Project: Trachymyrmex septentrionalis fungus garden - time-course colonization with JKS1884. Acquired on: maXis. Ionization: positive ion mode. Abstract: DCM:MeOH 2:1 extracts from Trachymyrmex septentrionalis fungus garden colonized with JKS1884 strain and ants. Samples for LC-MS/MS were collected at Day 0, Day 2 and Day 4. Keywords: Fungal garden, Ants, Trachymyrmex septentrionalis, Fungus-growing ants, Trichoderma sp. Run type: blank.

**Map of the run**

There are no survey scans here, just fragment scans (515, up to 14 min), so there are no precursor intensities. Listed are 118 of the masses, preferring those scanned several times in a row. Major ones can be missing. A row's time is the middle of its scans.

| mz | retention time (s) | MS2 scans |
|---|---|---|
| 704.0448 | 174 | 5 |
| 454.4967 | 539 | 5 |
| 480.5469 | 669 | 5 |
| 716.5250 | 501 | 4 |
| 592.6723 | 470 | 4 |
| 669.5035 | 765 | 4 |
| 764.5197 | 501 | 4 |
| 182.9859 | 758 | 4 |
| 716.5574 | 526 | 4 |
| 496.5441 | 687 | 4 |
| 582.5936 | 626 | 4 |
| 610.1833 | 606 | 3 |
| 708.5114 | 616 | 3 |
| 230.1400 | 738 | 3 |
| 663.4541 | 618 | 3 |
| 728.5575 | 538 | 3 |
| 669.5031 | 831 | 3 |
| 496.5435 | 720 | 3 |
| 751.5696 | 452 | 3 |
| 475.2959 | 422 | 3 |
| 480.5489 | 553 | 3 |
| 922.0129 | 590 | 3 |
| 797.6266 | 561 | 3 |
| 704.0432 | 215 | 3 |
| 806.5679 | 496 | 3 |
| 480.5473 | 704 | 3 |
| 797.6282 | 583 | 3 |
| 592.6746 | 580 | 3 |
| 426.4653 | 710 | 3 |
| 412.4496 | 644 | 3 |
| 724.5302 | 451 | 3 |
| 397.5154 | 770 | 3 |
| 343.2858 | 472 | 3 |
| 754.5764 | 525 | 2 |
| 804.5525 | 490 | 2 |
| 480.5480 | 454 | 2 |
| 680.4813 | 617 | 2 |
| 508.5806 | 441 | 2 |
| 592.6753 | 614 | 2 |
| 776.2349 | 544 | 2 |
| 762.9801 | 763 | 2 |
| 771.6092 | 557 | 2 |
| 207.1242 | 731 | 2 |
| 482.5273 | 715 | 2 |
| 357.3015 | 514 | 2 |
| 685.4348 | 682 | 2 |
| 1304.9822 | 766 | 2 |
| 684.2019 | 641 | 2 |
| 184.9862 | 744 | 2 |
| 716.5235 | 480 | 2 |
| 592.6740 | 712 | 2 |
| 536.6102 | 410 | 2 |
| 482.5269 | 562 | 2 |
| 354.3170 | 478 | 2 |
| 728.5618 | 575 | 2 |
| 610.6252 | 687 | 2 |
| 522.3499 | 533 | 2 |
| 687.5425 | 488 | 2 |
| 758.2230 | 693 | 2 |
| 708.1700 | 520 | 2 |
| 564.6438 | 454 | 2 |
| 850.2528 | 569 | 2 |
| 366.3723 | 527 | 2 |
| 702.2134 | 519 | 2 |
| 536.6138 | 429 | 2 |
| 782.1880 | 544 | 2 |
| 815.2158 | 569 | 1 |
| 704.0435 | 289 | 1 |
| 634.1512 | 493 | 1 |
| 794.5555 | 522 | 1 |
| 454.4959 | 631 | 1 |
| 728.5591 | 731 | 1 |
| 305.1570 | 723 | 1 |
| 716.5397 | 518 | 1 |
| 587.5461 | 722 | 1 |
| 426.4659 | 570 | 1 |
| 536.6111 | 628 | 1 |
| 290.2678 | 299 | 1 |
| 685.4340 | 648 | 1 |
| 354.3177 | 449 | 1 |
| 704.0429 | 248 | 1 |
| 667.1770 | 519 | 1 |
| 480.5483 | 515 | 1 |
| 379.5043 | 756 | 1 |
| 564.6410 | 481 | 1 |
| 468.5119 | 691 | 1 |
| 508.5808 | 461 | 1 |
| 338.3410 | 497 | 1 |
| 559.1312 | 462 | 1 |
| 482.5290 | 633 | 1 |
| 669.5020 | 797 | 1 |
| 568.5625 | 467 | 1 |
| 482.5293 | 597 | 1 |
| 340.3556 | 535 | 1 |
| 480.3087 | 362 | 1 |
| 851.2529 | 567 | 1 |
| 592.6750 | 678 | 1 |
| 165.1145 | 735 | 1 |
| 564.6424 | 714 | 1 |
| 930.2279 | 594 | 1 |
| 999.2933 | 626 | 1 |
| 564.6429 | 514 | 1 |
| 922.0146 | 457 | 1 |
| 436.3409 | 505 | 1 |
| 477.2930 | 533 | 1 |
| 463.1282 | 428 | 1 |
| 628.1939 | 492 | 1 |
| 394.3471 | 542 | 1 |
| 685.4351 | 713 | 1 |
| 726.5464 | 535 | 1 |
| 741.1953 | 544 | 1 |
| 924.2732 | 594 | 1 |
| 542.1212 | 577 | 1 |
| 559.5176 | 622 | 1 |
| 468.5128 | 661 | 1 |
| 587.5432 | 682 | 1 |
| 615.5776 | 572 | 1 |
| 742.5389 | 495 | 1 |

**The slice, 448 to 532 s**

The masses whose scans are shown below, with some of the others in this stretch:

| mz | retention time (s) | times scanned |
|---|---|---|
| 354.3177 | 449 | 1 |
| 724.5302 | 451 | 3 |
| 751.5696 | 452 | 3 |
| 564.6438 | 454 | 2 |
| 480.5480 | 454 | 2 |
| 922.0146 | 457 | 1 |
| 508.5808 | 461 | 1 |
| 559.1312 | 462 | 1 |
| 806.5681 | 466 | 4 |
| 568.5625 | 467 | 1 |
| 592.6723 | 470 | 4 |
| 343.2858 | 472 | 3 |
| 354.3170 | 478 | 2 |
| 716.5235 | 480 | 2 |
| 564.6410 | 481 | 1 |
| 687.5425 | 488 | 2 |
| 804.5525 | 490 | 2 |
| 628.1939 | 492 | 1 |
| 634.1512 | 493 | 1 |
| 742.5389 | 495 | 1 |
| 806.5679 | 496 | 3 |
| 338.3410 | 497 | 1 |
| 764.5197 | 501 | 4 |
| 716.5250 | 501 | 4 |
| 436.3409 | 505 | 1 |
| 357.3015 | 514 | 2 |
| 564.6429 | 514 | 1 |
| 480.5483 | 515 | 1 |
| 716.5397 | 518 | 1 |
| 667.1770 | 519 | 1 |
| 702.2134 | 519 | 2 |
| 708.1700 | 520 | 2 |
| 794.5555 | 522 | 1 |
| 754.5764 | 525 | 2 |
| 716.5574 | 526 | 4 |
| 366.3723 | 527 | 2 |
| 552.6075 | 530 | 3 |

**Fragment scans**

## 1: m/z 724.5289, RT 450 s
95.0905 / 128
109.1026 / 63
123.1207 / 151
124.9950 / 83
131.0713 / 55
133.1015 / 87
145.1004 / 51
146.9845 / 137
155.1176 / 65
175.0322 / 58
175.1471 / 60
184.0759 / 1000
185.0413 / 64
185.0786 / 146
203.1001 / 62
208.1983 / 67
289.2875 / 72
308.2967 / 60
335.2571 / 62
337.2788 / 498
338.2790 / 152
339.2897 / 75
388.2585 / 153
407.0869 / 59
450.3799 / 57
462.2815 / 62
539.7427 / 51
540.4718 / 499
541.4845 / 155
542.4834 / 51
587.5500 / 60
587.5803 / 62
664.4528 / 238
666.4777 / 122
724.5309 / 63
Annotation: Fragments with one fitting formula: 133.1015 C10H13+, 131.0713 C6H11O3+, 109.1026 C8H13+.

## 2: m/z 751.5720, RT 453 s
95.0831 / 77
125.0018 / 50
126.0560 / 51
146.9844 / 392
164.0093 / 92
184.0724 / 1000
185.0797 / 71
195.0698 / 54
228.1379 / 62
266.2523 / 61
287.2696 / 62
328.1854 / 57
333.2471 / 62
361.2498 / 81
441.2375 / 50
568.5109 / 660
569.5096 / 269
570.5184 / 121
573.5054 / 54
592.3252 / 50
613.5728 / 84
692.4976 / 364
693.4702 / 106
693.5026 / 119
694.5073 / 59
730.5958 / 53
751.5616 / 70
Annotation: Tentative composition C41H81N2NaO6P+.

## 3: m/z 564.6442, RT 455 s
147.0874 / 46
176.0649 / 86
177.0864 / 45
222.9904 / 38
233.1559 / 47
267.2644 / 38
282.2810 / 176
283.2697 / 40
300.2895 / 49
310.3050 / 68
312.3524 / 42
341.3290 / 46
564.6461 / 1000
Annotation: Tentative composition C39H82N+. A better scan would help confirm this.

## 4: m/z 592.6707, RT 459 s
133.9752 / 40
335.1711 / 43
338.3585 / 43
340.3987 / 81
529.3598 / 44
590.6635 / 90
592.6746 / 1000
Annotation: The ion is C41H86N+. A better scan would help confirm this.

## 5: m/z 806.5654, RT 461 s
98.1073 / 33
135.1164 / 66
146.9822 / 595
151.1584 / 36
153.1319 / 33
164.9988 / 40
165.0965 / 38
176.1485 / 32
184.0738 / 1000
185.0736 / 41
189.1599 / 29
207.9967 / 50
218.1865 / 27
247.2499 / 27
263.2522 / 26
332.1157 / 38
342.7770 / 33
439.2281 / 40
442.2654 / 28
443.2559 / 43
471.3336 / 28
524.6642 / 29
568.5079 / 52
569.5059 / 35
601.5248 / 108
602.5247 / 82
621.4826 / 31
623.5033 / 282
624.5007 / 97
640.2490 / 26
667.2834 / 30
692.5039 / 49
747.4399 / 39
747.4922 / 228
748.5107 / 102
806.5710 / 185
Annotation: C46H81NO8P+; most likely C46H80NO8P as [M+H]+. No structure assigned. Estimated probability 0.90.
Fragment ions: 135.1164 = C10H15+; 184.0738 = C5H15NO4P+; 443.2559 = C23H40O6P+; 692.5039 = C40H71NO6P+; 748.5107 = C43H73O8P+•; 806.5710 = C46H81NO8P+ precursor

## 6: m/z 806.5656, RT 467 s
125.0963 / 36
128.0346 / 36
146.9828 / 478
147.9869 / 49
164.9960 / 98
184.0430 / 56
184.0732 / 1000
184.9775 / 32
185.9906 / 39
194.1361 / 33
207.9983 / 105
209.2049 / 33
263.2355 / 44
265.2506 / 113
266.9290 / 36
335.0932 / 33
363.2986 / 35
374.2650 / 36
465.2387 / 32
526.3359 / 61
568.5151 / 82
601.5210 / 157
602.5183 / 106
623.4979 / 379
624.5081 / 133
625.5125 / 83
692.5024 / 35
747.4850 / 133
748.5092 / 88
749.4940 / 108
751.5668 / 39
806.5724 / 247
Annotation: C46H81NO8P+; most likely C46H80NO8P as [M+H]+. No structure assigned. Estimated probability 0.83.
Fragment ions: 164.9960 = C4H6O5P+; 184.0732 = C5H15NO4P+; 601.5210 = C39H69O4+; 602.5183 = C38H68NO4+; 806.5724 = C46H81NO8P+ precursor

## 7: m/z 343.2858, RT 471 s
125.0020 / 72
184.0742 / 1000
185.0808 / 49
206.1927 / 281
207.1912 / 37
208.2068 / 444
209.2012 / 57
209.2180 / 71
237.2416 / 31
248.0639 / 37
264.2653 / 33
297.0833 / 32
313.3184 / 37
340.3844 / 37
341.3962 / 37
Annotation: Formula candidates: C21H35N4+ 0.12.

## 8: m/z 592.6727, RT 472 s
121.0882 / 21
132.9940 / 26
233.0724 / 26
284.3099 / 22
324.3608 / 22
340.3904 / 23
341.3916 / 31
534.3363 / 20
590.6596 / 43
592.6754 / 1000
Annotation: Tentative composition C41H86N+.

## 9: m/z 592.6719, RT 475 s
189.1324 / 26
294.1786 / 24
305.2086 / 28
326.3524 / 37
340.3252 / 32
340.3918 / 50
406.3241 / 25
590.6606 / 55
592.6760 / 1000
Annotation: The ion is C41H86N+. A better scan would help confirm this.

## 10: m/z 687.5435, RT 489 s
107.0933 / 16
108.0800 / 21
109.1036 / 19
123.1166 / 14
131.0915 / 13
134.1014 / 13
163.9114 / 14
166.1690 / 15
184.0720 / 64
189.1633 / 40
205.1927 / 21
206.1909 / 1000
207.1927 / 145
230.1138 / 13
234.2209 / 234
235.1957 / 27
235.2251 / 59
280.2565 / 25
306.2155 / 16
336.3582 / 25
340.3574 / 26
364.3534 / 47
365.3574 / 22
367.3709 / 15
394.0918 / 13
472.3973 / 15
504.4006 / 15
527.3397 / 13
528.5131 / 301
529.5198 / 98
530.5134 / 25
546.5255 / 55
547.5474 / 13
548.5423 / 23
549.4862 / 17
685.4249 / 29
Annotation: Tentative composition C38H76N2O6P+. Estimated probability 0.89. Class: Organic phosphoric acids and derivatives.
Fragment ions: 206.1909 = C14H24N+; 546.5255 = C36H68NO2+

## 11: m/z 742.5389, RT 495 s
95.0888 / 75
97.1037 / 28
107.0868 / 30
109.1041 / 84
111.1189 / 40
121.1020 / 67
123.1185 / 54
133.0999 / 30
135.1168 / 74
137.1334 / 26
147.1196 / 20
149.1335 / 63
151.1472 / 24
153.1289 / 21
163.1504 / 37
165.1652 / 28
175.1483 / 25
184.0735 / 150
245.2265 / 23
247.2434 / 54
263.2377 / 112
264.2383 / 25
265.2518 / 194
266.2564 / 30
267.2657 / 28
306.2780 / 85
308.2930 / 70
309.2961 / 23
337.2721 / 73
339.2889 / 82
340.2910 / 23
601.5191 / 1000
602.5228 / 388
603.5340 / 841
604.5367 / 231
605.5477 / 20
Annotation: The ion is C41H77NO8P+. Estimated probability 0.99. Class: Glycerophospholipids.
Fragment ions: 121.1020 = C9H13+; 123.1185 = C9H15+; 135.1168 = C10H15+; 149.1335 = C11H17+; 184.0735 = C5H15NO4P+; 247.2434 = C18H31+; 263.2377 = C18H31O+; 339.2889 = C21H39O3+; 601.5191 = C39H69O4+; 603.5340 = C39H71O4+

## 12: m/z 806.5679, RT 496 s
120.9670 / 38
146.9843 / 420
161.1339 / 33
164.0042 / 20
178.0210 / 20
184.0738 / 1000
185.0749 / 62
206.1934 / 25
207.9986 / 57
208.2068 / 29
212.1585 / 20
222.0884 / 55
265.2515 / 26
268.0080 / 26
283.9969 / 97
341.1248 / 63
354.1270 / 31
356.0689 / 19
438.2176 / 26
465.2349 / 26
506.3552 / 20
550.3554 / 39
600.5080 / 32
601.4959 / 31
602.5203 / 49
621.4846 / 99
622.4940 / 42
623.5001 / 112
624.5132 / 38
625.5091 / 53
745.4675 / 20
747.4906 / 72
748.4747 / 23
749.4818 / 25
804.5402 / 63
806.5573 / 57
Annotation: C46H81NO8P+; most likely C46H80NO8P as [M+H]+. No structure assigned. Estimated probability 0.83. Class: Glycerophospholipids.
Fragment ions: 146.9843 = C4H4O4P+; 184.0738 = C5H15NO4P+; 283.9969 = C10H7NO7P+; 602.5203 = C38H68NO4+; 621.4846 = C34H70O7P+

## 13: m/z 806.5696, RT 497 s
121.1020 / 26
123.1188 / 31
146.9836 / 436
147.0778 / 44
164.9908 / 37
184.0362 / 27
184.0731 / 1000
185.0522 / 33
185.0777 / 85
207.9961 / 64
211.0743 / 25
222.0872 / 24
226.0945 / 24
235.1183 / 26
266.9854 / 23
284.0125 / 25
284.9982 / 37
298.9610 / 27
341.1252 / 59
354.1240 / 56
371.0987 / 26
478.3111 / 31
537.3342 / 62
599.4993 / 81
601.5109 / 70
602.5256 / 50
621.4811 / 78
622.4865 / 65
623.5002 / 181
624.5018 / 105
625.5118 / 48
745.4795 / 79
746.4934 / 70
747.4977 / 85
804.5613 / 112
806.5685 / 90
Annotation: C46H81NO8P+; most likely C46H80NO8P as [M+H]+. No structure assigned. Estimated probability 0.89. Class: Glycerophospholipids.
Fragment ions: 184.0731 = C5H15NO4P+; 537.3342 = C30H50O6P+; 747.4977 = C43H72O8P+

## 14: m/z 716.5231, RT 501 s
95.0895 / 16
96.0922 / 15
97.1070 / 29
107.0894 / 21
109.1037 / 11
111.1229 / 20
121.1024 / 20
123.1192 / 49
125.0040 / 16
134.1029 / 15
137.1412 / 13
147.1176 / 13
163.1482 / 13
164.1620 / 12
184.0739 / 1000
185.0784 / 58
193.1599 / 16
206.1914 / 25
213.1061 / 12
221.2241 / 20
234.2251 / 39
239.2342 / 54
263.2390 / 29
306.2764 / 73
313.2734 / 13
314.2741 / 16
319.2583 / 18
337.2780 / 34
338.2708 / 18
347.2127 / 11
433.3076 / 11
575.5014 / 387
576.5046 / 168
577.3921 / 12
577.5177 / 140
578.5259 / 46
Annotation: The ion is C39H75NO8P+. Estimated probability 1.00. Class: Glycerophospholipids.
Fragment ions: 184.0739 = C5H15NO4P+

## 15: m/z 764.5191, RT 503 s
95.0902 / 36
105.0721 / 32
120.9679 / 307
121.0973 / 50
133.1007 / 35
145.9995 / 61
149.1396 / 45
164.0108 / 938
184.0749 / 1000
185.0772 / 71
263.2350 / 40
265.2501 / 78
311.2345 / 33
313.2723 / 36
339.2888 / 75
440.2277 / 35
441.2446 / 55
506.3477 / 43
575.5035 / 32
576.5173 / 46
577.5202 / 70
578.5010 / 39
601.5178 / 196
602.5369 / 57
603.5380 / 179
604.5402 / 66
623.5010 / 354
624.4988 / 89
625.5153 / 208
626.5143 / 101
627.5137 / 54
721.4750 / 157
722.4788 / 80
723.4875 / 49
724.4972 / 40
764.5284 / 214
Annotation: The ion is C41H76NNaO8P+. Estimated probability 0.98. Class: Glycerophospholipids.
Fragment ions: 145.9995 = C2H6NNaO3P+; 263.2350 = C16H32NaO+; 265.2501 = C16H34NaO+; 339.2888 = C19H40NaO3+; 441.2446 = C23H38O6P+; 623.5010 = C39H68NaO4+; 722.4788 = C38H70NNaO8P+; 764.5284 = C41H76NNaO8P+ precursor

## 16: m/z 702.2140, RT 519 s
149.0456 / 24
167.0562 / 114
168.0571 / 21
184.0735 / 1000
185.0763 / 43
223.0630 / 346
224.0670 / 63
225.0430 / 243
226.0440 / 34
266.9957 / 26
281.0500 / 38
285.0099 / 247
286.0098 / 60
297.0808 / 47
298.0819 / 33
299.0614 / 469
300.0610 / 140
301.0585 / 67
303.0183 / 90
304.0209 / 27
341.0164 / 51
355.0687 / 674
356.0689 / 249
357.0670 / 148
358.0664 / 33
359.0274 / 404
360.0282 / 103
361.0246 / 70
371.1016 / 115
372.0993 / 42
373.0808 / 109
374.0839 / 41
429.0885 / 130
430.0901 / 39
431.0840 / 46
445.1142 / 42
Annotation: Reads as siloxane background ion. Estimated probability 0.95.

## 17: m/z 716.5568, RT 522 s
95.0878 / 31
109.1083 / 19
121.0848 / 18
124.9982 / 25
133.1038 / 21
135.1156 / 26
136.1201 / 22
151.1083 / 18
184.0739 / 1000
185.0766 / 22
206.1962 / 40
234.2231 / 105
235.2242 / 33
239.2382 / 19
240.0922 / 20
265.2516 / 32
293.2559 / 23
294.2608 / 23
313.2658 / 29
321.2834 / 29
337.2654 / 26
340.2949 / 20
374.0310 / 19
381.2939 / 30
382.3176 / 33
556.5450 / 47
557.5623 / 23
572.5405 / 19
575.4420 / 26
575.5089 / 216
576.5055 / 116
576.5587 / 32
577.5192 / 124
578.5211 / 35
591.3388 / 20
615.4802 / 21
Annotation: ether phosphatidylcholine; PC O-32:2; C40H78NO7P; [M+H]+.
Fragment ions: 184.0739 = C5H15NO4P+; 234.2231 = C16H28N+; 575.5089 = C37H67O4+; 577.5192 = C37H69O4+

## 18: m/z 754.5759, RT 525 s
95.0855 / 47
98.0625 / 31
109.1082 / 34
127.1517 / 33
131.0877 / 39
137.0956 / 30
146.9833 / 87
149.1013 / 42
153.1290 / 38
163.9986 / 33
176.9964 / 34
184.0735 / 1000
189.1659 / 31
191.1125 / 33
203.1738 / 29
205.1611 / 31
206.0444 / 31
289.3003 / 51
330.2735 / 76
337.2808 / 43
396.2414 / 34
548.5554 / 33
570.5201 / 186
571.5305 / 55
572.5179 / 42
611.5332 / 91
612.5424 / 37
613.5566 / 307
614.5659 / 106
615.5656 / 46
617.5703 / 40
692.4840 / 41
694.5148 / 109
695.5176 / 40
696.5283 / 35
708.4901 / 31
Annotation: Tentative composition C43H81NO7P+. Estimated probability 0.70. Class: Glycerophospholipids.
Fragment ions: 95.0855 = C7H11+; 184.0735 = C5H15NO4P+; 572.5179 = C34H71NO3P+; 613.5566 = C41H73O3+; 614.5659 = C37H77NO3P+

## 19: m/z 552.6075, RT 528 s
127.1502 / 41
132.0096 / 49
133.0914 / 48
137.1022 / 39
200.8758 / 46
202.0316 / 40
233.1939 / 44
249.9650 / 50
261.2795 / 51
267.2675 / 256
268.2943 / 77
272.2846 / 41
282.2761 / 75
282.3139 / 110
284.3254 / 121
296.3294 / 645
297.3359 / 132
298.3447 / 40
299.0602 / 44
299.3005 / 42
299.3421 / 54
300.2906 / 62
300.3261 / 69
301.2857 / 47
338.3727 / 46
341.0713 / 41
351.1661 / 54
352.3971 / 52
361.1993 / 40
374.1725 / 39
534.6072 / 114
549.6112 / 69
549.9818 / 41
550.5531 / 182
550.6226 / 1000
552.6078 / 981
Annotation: Tentative composition C37H78NO+. A better scan would help confirm this.

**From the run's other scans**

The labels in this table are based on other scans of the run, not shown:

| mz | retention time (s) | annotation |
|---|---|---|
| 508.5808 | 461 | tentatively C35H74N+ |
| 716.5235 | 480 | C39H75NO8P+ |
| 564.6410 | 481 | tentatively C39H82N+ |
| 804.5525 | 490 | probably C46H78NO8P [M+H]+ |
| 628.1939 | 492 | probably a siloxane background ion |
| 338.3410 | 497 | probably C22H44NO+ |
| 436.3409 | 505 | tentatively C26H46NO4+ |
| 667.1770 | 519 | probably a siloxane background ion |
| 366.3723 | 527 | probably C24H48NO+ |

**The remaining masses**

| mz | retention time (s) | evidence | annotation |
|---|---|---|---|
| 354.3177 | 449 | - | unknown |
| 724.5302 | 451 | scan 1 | unknown |
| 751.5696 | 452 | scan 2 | tentatively C41H81N2NaO6P+ |
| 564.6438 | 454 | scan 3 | tentatively C39H82N+ |
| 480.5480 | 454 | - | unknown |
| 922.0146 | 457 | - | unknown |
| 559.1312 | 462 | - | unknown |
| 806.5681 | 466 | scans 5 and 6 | probably C46H80NO8P [M+H]+ |
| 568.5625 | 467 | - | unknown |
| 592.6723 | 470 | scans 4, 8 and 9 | probably C41H86N+ |
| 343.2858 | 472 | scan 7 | unknown |
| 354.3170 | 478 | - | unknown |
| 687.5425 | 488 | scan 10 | tentatively C38H76N2O6P+ |
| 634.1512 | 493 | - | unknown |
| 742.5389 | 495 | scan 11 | C41H77NO8P+ |
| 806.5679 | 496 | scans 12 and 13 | probably C46H80NO8P [M+H]+ |
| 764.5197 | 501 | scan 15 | C41H76NNaO8P+ |
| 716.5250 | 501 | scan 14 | C39H75NO8P+ |
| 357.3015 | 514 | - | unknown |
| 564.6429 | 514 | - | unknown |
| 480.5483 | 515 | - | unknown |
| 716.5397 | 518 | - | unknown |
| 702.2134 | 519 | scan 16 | probably a siloxane background ion |
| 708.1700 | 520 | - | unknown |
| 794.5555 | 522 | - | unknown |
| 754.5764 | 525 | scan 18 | tentatively C43H81NO7P+ |
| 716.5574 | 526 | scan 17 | PC O-32:2, C40H78NO7P [M+H]+ |
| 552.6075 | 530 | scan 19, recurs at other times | tentatively C37H78NO+ (perhaps background, or a peak's tail) |